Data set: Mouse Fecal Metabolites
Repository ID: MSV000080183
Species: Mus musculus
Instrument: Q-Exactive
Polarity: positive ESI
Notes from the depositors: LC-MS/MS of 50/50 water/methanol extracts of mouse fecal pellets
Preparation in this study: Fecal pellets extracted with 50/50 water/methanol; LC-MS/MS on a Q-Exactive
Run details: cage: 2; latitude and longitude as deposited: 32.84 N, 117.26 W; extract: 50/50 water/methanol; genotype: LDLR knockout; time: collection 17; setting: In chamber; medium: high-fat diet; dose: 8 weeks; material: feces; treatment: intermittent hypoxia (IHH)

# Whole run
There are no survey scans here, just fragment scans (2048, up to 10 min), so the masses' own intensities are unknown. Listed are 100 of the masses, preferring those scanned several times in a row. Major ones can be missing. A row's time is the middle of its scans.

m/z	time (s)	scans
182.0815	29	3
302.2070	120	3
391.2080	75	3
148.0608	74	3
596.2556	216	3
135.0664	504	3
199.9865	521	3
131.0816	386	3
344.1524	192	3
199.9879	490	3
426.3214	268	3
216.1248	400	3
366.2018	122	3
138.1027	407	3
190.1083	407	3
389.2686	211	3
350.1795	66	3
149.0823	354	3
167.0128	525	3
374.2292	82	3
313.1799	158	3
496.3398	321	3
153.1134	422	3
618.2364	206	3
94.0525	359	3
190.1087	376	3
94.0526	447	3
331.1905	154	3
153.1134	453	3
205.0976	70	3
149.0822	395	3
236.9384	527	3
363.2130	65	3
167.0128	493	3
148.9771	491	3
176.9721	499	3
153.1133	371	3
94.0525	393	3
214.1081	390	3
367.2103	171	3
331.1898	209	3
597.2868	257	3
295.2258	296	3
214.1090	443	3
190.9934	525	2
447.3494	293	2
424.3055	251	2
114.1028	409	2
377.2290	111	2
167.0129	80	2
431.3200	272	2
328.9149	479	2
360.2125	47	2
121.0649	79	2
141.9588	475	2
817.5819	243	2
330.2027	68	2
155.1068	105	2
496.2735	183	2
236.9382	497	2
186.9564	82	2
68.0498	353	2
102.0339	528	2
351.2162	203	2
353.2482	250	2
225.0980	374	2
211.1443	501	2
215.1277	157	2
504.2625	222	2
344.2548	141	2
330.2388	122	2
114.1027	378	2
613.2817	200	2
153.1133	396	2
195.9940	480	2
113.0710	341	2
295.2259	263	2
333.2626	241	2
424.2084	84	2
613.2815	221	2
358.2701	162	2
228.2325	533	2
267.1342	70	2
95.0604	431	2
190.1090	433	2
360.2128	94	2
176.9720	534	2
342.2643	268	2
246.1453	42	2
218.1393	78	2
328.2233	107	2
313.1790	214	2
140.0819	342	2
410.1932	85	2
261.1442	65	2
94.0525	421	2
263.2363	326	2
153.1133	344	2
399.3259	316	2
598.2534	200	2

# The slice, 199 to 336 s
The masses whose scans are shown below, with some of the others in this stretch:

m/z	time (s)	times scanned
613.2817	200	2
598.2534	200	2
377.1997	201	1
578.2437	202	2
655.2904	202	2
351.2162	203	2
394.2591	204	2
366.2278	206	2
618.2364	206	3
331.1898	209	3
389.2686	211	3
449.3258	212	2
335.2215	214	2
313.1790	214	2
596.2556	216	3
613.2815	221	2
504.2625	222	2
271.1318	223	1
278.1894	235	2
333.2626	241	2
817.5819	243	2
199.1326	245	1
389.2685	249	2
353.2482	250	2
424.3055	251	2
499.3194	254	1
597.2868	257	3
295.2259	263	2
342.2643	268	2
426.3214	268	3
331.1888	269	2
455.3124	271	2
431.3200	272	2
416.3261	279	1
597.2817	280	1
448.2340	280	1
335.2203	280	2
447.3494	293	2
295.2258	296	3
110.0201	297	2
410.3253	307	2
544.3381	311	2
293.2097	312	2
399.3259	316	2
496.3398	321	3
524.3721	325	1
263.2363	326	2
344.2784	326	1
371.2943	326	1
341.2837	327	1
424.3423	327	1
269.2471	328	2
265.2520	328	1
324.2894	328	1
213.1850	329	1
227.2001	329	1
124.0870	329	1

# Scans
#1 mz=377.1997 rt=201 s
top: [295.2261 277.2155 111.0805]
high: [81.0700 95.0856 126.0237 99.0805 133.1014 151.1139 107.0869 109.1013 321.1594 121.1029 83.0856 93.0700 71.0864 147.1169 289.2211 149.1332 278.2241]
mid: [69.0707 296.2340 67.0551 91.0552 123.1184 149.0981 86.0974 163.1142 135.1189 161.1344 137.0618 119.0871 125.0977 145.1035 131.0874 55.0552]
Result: Small ions: 149.1332 C11H17+, 147.1169 C11H15+, 133.1014 C10H13+, 109.1013 C8H13+, 95.0856 C7H11+, 93.0700 C7H9+, 91.0552 C7H7+, 86.0974 C5H12N+, 83.0856 C6H11+, 81.0700 C6H9+, 71.0864 C5H11+, 69.0707 C5H9+, 67.0551 C5H7+, 55.0552 C4H7+. No formula scored well. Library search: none.

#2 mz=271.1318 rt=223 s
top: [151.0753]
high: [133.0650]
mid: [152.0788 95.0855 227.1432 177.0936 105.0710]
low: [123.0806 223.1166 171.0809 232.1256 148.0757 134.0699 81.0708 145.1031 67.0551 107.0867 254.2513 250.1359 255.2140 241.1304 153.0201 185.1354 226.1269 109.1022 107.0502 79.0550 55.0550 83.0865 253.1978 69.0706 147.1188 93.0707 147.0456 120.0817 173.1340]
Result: Ion formula probably C17H19O3+. Confidence 0.53.
Annotated peaks: 227.1432 = C16H19O+ | 151.0753 = C9H11O2+ | 133.0650 = C9H9O+ | 123.0806 = C8H11O+ | 95.0855 = C7H11+

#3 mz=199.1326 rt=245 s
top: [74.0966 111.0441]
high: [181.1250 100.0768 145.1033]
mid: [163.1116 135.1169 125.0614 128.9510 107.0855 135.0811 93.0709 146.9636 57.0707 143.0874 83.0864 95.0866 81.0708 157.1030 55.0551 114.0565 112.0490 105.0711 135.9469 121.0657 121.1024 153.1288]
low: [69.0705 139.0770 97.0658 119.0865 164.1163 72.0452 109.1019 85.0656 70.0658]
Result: C11H19O3+; most likely C11H18O3 as [M+H]+. No structure assigned.

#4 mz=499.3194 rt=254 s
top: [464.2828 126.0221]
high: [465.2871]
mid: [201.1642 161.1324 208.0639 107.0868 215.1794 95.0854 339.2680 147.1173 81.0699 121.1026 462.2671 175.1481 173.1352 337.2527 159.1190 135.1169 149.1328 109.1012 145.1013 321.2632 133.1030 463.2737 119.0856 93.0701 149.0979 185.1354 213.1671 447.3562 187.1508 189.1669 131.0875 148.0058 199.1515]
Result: C26H47N2O5S+; most likely C26H43NO5S as [M+NH4]+. No structure assigned. Confidence 0.73. Class: Steroids and steroid derivatives.
Annotated peaks: 464.2828 = C26H42NO4S+ | 463.2737 = C26H41NO4S+• | 339.2680 = C24H35O+ | 215.1794 = C16H23+ | 213.1671 = C13H25S+ | 208.0639 = C7H14NO4S+ | 201.1642 = C15H21+ | 199.1515 = C12H23S+ | 189.1669 = C11H25S+ | 187.1508 = C11H23S+ | 185.1354 = C11H21S+ | 175.1481 = C13H19+ | 173.1352 = C10H21S+ | 161.1324 = C12H17+ | 149.1328 = C11H17+ | 148.0058 = C4H6NO3S+ | 147.1173 = C11H15+ | 145.1013 = C11H13+ | 135.1169 = C10H15+ | 126.0221 = C2H8NO3S+ | 119.0856 = C9H11+ | 109.1012 = C8H13+ | 95.0854 = C7H11+ | 93.0701 = C7H9+ | 81.0699 = C6H9+

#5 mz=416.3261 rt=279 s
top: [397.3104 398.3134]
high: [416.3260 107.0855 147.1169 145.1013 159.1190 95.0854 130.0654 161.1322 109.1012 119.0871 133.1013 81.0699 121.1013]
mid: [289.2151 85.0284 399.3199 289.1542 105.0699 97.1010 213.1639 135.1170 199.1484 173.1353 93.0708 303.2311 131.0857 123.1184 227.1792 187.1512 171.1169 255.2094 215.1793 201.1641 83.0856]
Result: The ion is C27H43O3+. Confidence 0.96. Class: Steroids and steroid derivatives. What was isolated is the M+1 isotope of that ion.

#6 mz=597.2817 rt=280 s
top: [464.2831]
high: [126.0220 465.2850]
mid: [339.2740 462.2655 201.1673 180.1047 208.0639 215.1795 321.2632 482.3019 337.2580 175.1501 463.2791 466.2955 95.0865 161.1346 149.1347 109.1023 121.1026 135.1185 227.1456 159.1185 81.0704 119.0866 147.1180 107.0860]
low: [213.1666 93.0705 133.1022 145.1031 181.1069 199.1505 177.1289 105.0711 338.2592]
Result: Small ions: 119.0866 C9H11+, 107.0860 C8H11+, 95.0865 C7H11+, 81.0704 C6H9+. No formula scored well. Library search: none.

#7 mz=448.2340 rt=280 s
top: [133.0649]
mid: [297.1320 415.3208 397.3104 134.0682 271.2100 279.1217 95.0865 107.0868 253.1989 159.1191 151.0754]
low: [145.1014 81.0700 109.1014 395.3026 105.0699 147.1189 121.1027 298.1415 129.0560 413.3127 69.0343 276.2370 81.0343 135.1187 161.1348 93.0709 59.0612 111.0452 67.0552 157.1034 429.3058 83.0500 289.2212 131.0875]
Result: C24H34NO7+; most likely C24H30O7 as [M+NH4]+. No structure assigned. This scan alone may not settle the call. Confidence 0.80.
Annotated peaks: 297.1320 = C15H21O6+ | 279.1217 = C15H19O5+ | 151.0754 = C9H11O2+ | 145.1014 = C11H13+ | 133.0649 = C9H9O+ | 109.1014 = C8H13+ | 105.0699 = C8H9+ | 95.0865 = C7H11+ | 81.0700 = C6H9+

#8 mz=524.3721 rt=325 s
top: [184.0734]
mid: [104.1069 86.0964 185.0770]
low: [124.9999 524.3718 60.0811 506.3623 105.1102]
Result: Level 3: LPC 18:0 | C26H54NO7P | [M+H]+.
Annotated peaks: 524.3718 = C26H55NO7P+ precursor | 184.0734 = C5H15NO4P+ | 124.9999 = C2H6O4P+ | 104.1069 = C5H14NO+ | 86.0964 = C5H12N+

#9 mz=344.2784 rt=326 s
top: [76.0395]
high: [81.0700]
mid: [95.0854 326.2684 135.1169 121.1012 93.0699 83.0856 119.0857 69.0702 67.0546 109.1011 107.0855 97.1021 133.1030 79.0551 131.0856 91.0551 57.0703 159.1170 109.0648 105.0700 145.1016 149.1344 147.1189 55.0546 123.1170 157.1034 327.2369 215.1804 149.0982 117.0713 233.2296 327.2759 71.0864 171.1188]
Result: The ion is C19H38NO4+. Confidence 1.00. Class: Carboxylic acids and derivatives.
Annotated peaks: 326.2684 = C19H36NO3+ | 215.1804 = C16H23+ | 159.1170 = C12H15+ | 145.1016 = C11H13+ | 135.1169 = C10H15+ | 131.0856 = C10H11+ | 123.1170 = C9H15+ | 121.1012 = C9H13+ | 119.0857 = C9H11+ | 109.1011 = C8H13+ | 109.0648 = C7H9O+ | 107.0855 = C8H11+ | 105.0700 = C8H9+ | 97.1021 = C7H13+ | 95.0854 = C7H11+ | 93.0699 = C7H9+ | 91.0551 = C7H7+ | 83.0856 = C6H11+ | 81.0700 = C6H9+ | 79.0551 = C6H7+ | 76.0395 = C2H6NO2+ | 71.0864 = C5H11+ | 69.0702 = C5H9+ | 67.0546 = C5H7+ | 57.0703 = C4H9+ | 55.0546 = C4H7+

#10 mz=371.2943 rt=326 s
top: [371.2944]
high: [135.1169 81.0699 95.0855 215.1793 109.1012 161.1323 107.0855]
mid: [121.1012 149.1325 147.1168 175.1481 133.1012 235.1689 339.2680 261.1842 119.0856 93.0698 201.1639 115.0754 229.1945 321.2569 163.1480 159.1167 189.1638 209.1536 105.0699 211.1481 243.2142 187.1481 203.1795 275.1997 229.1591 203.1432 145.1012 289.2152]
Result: The ion is C25H39O2+. Confidence 1.00. Class: Steroids and steroid derivatives.
Annotated peaks: 371.2944 = C25H39O2+ precursor | 339.2680 = C24H35O+ | 321.2569 = C24H33+ | 289.2152 = C19H29O2+ | 275.1997 = C18H27O2+ | 261.1842 = C17H25O2+ | 235.1689 = C15H23O2+ | 229.1945 = C17H25+ | 229.1591 = C16H21O+ | 215.1793 = C16H23+ | 211.1481 = C16H19+ | 209.1536 = C13H21O2+ | 203.1795 = C15H23+ | 203.1432 = C14H19O+ | 201.1639 = C15H21+ | 189.1638 = C14H21+ | 187.1481 = C14H19+ | 175.1481 = C13H19+ | 163.1480 = C12H19+ | 161.1323 = C12H17+ | 159.1167 = C12H15+ | 149.1325 = C11H17+ | 147.1168 = C11H15+ | 145.1012 = C11H13+ | 135.1169 = C10H15+ | 133.1012 = C10H13+ | 121.1012 = C9H13+ | 119.0856 = C9H11+ | 115.0754 = C6H11O2+ | 109.1012 = C8H13+ | 107.0855 = C8H11+ | 105.0699 = C8H9+ | 95.0855 = C7H11+ | 93.0698 = C7H9+ | 81.0699 = C6H9+

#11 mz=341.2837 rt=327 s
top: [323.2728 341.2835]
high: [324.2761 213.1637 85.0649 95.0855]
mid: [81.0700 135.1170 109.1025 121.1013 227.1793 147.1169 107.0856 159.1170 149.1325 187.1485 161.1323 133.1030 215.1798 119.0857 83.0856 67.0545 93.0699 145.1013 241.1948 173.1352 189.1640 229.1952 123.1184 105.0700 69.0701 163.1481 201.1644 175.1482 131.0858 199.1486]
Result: The ion is C24H37O+. Confidence 1.00. Class: Steroids and steroid derivatives.
Annotated peaks: 341.2835 = C24H37O+ precursor | 323.2728 = C24H35+ | 241.1948 = C18H25+ | 229.1952 = C17H25+ | 227.1793 = C17H23+ | 215.1798 = C16H23+ | 213.1637 = C16H21+ | 201.1644 = C15H21+ | 199.1486 = C15H19+ | 189.1640 = C14H21+ | 187.1485 = C14H19+ | 175.1482 = C13H19+ | 163.1481 = C12H19+ | 161.1323 = C12H17+ | 159.1170 = C12H15+ | 149.1325 = C11H17+ | 147.1169 = C11H15+ | 145.1013 = C11H13+ | 135.1170 = C10H15+ | 131.0858 = C10H11+ | 121.1013 = C9H13+ | 119.0857 = C9H11+ | 107.0856 = C8H11+ | 105.0700 = C8H9+ | 95.0855 = C7H11+ | 93.0699 = C7H9+ | 85.0649 = C5H9O+ | 83.0856 = C6H11+ | 81.0700 = C6H9+ | 69.0701 = C5H9+ | 67.0545 = C5H7+

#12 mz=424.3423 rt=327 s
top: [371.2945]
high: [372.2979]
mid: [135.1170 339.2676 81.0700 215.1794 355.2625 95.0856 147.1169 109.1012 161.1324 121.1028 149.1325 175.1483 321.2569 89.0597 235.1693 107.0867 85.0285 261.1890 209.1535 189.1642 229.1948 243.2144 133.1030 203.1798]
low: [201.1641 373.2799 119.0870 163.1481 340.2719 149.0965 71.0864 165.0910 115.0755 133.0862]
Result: [M+NH4]+ of C25H42O4; probably Methyl Deoxycholate, COC(=O)CCC(C)C1CCC2C3CCC4CC(O)CCC4(C)C3CC(O)C12C or a near isomer. Confidence 0.86. Class: Steroids and steroid derivatives.
Annotated peaks: 371.2945 = C25H39O2+ | 339.2676 = C24H35O+ | 321.2569 = C24H33+ | 235.1693 = C15H23O2+ | 229.1948 = C17H25+ | 215.1794 = C16H23+ | 209.1535 = C13H21O2+ | 203.1798 = C15H23+ | 201.1641 = C15H21+ | 189.1642 = C14H21+ | 175.1483 = C13H19+ | 163.1481 = C12H19+ | 161.1324 = C12H17+ | 149.1325 = C11H17+ | 147.1169 = C11H15+ | 135.1170 = C10H15+ | 109.1012 = C8H13+ | 95.0856 = C7H11+ | 85.0285 = C4H5O2+ | 81.0700 = C6H9+
Candidates for C25H42O4 [M+NH4]+, with the chance of each: Methyl Deoxycholate, COC(=O)CCC(C)C1CCC2C3CCC4CC(O)CCC4(C)C3CC(O)C12C (38%) | COC(=O)CCC(C)C1CCC2C3C(O)CC4CC(O)CCC4(C)C3CCC12C (8%) | COC(=O)CCC(C)C1CCC2C3CC(O)C4CC(O)CCC4(C)C3CCC12C (4%) | COC(=O)CCC(C)C1CCC2C3CCC4CC(O)CCC4(C)C3C(O)CC12C (3%) | something else (47%)

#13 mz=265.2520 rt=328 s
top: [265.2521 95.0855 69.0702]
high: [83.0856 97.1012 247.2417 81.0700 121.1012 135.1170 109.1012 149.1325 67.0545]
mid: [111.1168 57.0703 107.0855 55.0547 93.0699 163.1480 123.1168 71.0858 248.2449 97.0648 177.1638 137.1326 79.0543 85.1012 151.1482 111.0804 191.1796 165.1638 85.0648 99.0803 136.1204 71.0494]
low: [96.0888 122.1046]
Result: The ion is C18H33O+. Confidence 1.00. Class: Fatty Acyls.
Annotated peaks: 265.2521 = C18H33O+ precursor | 247.2417 = C18H31+ | 191.1796 = C14H23+ | 177.1638 = C13H21+ | 165.1638 = C12H21+ | 163.1480 = C12H19+ | 151.1482 = C11H19+ | 149.1325 = C11H17+ | 137.1326 = C10H17+ | 135.1170 = C10H15+ | 123.1168 = C9H15+ | 121.1012 = C9H13+ | 111.1168 = C8H15+ | 111.0804 = C7H11O+ | 109.1012 = C8H13+ | 107.0855 = C8H11+ | 99.0803 = C6H11O+ | 97.1012 = C7H13+ | 97.0648 = C6H9O+ | 95.0855 = C7H11+ | 93.0699 = C7H9+ | 85.1012 = C6H13+ | 85.0648 = C5H9O+ | 83.0856 = C6H11+ | 81.0700 = C6H9+ | 79.0543 = C6H7+ | 71.0858 = C5H11+ | 71.0494 = C4H7O+ | 69.0702 = C5H9+ | 67.0545 = C5H7+ | 57.0703 = C4H9+ | 55.0547 = C4H7+

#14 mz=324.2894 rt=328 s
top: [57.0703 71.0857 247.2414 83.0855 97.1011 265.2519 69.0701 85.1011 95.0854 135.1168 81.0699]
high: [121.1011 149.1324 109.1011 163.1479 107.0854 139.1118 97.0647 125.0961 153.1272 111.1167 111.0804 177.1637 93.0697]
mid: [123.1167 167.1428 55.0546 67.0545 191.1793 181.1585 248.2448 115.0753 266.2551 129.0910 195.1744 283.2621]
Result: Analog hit: FA 18:1 amide | [M+H]+ | delta +42.0106 | +C2H2O. 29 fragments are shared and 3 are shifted. Ion C20H38NO2+, neutral C20H37NO2. Probably an acetyl group added; the site is not known. Treat the relationship as a lead only.
Annotated peaks: 265.2519 = C18H33O+ | 247.2414 = C18H31+ | 195.1744 = C13H23O+ | 191.1793 = C14H23+ | 177.1637 = C13H21+ | 167.1428 = C11H19O+ | 163.1479 = C12H19+ | 153.1272 = C10H17O+ | 149.1324 = C11H17+ | 139.1118 = C9H15O+ | 135.1168 = C10H15+ | 125.0961 = C8H13O+ | 123.1167 = C9H15+ | 121.1011 = C9H13+ | 111.1167 = C8H15+ | 111.0804 = C7H11O+ | 109.1011 = C8H13+ | 107.0854 = C8H11+ | 97.1011 = C7H13+ | 97.0647 = C6H9O+ | 95.0854 = C7H11+ | 93.0697 = C7H9+ | 85.1011 = C6H13+ | 83.0855 = C6H11+ | 81.0699 = C6H9+ | 71.0857 = C5H11+ | 69.0701 = C5H9+ | 67.0545 = C5H7+ | 57.0703 = C4H9+ | 55.0546 = C4H7+

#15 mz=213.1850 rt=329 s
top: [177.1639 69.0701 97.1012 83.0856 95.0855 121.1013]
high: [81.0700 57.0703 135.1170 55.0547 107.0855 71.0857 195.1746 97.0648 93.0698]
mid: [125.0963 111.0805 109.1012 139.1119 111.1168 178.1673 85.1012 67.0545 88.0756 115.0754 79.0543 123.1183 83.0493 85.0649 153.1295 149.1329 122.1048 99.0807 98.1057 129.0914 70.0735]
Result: The ion is C13H25O2+. Confidence 1.00.
Annotated peaks: 195.1746 = C13H23O+ | 177.1639 = C13H21+ | 149.1329 = C11H17+ | 139.1119 = C9H15O+ | 135.1170 = C10H15+ | 129.0914 = C7H13O2+ | 125.0963 = C8H13O+ | 115.0754 = C6H11O2+ | 111.1168 = C8H15+ | 111.0805 = C7H11O+ | 109.1012 = C8H13+ | 107.0855 = C8H11+ | 99.0807 = C6H11O+ | 97.1012 = C7H13+ | 97.0648 = C6H9O+ | 95.0855 = C7H11+ | 93.0698 = C7H9+ | 85.1012 = C6H13+ | 85.0649 = C5H9O+ | 83.0856 = C6H11+ | 83.0493 = C5H7O+ | 81.0700 = C6H9+ | 79.0543 = C6H7+ | 71.0857 = C5H11+ | 69.0701 = C5H9+ | 67.0545 = C5H7+ | 57.0703 = C4H9+ | 55.0547 = C4H7+
Candidates, with the chance of each: 13-Hydroxytridecanoic acid, O=C(O)CCCCCCCCCCCCO as [M+H-H2O]+ (4%) | delta-Tridecalactone, CCCCCCCCC1CCCC(=O)O1 as [M+H]+ (4%) | 8-hydroxytridecanoic acid, CCCCCC(O)CCCCCCC(=O)O as [M+H-H2O]+ (3%) | something else (89%)

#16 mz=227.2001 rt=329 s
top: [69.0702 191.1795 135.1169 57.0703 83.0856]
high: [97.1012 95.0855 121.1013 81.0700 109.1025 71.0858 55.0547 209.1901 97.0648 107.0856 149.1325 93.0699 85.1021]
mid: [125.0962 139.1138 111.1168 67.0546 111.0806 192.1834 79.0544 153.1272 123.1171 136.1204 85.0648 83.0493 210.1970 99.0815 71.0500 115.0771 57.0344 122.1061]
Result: The ion is C14H27O2+. Confidence 1.00.
Annotated peaks: 209.1901 = C14H25O+ | 191.1795 = C14H23+ | 153.1272 = C10H17O+ | 149.1325 = C11H17+ | 125.0962 = C8H13O+ | 123.1171 = C9H15+ | 121.1013 = C9H13+ | 111.1168 = C8H15+ | 111.0806 = C7H11O+ | 107.0856 = C8H11+ | 99.0815 = C6H11O+ | 97.1012 = C7H13+ | 97.0648 = C6H9O+ | 95.0855 = C7H11+ | 93.0699 = C7H9+ | 85.1021 = C6H13+ | 85.0648 = C5H9O+ | 83.0856 = C6H11+ | 83.0493 = C5H7O+ | 81.0700 = C6H9+ | 79.0544 = C6H7+ | 71.0858 = C5H11+ | 71.0500 = C4H7O+ | 69.0702 = C5H9+ | 67.0546 = C5H7+ | 57.0703 = C4H9+ | 57.0344 = C3H5O+ | 55.0547 = C4H7+

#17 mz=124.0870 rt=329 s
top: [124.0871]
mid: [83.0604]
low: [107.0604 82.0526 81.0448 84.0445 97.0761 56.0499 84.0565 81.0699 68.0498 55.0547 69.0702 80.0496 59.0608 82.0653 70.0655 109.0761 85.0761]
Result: The ion is C6H10N3+. Confidence 1.00.
Annotated peaks: 124.0871 = C6H10N3+ precursor | 107.0604 = C6H7N2+ | 97.0761 = C5H9N2+ | 85.0761 = C4H9N2+ | 84.0565 = C3H6N3+ | 83.0604 = C4H7N2+ | 82.0653 = C5H8N+ | 81.0448 = C4H5N2+ | 80.0496 = C5H6N+ | 70.0655 = C4H8N+ | 69.0702 = C5H9+ | 68.0498 = C4H6N+ | 59.0608 = C2H7N2+ | 56.0499 = C3H6N+ | 55.0547 = C4H7+

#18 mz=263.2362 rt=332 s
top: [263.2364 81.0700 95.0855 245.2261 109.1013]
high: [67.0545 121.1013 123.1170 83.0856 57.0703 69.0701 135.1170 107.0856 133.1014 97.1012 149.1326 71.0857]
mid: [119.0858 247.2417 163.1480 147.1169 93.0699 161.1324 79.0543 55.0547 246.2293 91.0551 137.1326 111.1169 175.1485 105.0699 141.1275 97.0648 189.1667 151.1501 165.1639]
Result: The ion is C18H31O+. Confidence 1.00. Class: Fatty Acyls.
Annotated peaks: 263.2364 = C18H31O+ precursor | 245.2261 = C18H29+ | 175.1485 = C13H19+ | 165.1639 = C12H21+ | 163.1480 = C12H19+ | 161.1324 = C12H17+ | 149.1326 = C11H17+ | 147.1169 = C11H15+ | 141.1275 = C9H17O+ | 137.1326 = C10H17+ | 135.1170 = C10H15+ | 133.1014 = C10H13+ | 123.1170 = C9H15+ | 121.1013 = C9H13+ | 119.0858 = C9H11+ | 111.1169 = C8H15+ | 109.1013 = C8H13+ | 107.0856 = C8H11+ | 105.0699 = C8H9+ | 97.1012 = C7H13+ | 97.0648 = C6H9O+ | 95.0855 = C7H11+ | 93.0699 = C7H9+ | 91.0551 = C7H7+ | 83.0856 = C6H11+ | 81.0700 = C6H9+ | 79.0543 = C6H7+ | 71.0857 = C5H11+ | 69.0701 = C5H9+ | 67.0545 = C5H7+ | 57.0703 = C4H9+ | 55.0547 = C4H7+

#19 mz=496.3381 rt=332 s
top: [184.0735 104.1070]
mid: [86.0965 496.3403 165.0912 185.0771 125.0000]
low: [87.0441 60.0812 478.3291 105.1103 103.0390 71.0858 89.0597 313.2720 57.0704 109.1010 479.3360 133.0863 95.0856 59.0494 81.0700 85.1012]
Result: lysophosphatidylcholine; LPC 16:0; C24H50NO7P; [M+H]+. The spectrum gives chain length, not branching or attachment site.
Annotated peaks: 496.3403 = C24H51NO7P+ precursor | 478.3291 = C24H49NO6P+ | 184.0735 = C5H15NO4P+ | 165.0912 = C10H13O2+ | 125.0000 = C2H6O4P+ | 104.1070 = C5H14NO+ | 87.0441 = C4H7O2+ | 86.0965 = C5H12N+ | 60.0812 = C3H10N+

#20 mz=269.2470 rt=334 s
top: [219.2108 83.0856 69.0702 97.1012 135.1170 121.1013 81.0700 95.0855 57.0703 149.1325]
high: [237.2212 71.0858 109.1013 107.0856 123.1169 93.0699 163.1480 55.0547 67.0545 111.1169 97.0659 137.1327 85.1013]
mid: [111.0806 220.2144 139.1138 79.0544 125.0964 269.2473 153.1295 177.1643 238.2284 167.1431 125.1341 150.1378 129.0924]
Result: The ion is C17H33O2+. Confidence 1.00. Class: Fatty Acyls.
Annotated peaks: 269.2473 = C17H33O2+ precursor | 237.2212 = C16H29O+ | 219.2108 = C16H27+ | 167.1431 = C11H19O+ | 137.1327 = C10H17+ | 135.1170 = C10H15+ | 125.0964 = C8H13O+ | 123.1169 = C9H15+ | 121.1013 = C9H13+ | 111.1169 = C8H15+ | 111.0806 = C7H11O+ | 109.1013 = C8H13+ | 107.0856 = C8H11+ | 97.1012 = C7H13+ | 97.0659 = C6H9O+ | 95.0855 = C7H11+ | 93.0699 = C7H9+ | 85.1013 = C6H13+ | 83.0856 = C6H11+ | 81.0700 = C6H9+ | 79.0544 = C6H7+ | 71.0858 = C5H11+ | 69.0702 = C5H9+ | 67.0545 = C5H7+ | 57.0703 = C4H9+ | 55.0547 = C4H7+
Candidates for C17H34O3 [M+H-H2O]+, with the chance of each: methyl 7-hydroxyhexadecanoate, CCCCCCCCCC(O)CCCCCC(=O)OC (7%) | methyl 10-hydroxyhexadecanoate, CCCCCCC(O)CCCCCCCCC(=O)OC (7%) | methyl 8-hydroxyhexadecanoate, CCCCCCCCC(O)CCCCCCC(=O)OC (6%) | methyl 6-hydroxyhexadecanoate, CCCCCCCCCCC(O)CCCCC(=O)OC (5%) | methyl 9-hydroxyhexadecanoate, CCCCCCCC(O)CCCCCCCC(=O)OC (3%) | something else (72%)

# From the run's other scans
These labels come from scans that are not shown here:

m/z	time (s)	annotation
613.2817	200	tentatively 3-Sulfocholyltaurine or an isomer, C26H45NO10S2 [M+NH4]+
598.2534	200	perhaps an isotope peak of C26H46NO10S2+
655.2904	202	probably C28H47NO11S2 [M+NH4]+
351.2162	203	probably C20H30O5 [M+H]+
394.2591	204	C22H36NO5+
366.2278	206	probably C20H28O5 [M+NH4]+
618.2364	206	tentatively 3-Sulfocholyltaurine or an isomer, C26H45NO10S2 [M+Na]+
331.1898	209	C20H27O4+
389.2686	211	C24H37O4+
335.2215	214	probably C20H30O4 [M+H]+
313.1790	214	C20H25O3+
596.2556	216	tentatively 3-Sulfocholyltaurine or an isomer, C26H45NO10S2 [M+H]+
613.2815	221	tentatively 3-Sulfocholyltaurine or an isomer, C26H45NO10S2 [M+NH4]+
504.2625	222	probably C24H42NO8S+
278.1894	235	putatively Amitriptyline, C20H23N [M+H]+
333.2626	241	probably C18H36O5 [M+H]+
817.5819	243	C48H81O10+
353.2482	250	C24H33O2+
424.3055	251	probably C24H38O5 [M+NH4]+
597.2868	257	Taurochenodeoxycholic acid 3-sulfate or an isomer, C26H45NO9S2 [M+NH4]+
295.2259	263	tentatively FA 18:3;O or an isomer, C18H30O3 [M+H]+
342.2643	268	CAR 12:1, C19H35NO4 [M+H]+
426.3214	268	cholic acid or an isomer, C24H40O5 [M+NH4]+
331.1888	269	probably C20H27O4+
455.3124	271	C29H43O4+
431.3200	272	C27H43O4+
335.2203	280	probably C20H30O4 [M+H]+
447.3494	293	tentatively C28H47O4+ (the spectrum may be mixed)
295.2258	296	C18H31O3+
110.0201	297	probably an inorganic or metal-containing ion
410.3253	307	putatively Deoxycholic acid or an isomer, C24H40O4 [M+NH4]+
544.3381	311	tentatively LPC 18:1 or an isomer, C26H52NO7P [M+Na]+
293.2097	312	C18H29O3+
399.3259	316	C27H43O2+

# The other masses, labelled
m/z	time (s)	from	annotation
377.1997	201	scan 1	unassigned
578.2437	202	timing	probably [M+H-H2O]+ of the molecule that gives 613.2817 (tentatively 3-Sulfocholyltaurine or an isomer)
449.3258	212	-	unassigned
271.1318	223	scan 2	tentatively C17H19O3+
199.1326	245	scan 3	probably C11H18O3 [M+H]+
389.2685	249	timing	probably [M+H-H2O]+ of the molecule that gives 424.3055 (C24H38O5)
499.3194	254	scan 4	probably C26H43NO5S [M+NH4]+
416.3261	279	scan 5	perhaps an isotope peak of C27H43O3+
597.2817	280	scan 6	unassigned
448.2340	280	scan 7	probably C24H30O7 [M+NH4]+
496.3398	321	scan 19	LPC 16:0, C24H50NO7P [M+H]+
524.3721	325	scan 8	LPC 18:0, C26H54NO7P [M+H]+
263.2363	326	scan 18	C18H31O+
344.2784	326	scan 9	C19H38NO4+
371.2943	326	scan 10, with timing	probably [M+H-2H2O]+ of the molecule that gives 424.3423 (likely Methyl Deoxycholate or an isomer)
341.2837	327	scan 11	C24H37O+
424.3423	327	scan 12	likely Methyl Deoxycholate or an isomer, C25H42O4 [M+NH4]+
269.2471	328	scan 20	C17H33O2+
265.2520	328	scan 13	C18H33O+
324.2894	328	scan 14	probably C20H37NO2 [M+H]+
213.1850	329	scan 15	C13H25O2+
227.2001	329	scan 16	C14H27O2+
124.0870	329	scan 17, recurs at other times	C6H10N3+ (perhaps background, or a peak's tail)

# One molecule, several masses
- At 200 s, 2 masses probably come from one molecule, tentatively 3-Sulfocholyltaurine or an isomer (C26H45NO10S2): 613.2817 [M+NH4]+ and 578.2437 [M+H-H2O]+.
- At 251 s, 2 masses probably come from one molecule, C24H38O5: 424.3055 [M+NH4]+ and 389.2685 [M+H-H2O]+.
- At 327 s, 2 masses probably come from one molecule, likely Methyl Deoxycholate or an isomer (C25H42O4): 424.3423 [M+NH4]+ and 371.2943 [M+H-2H2O]+.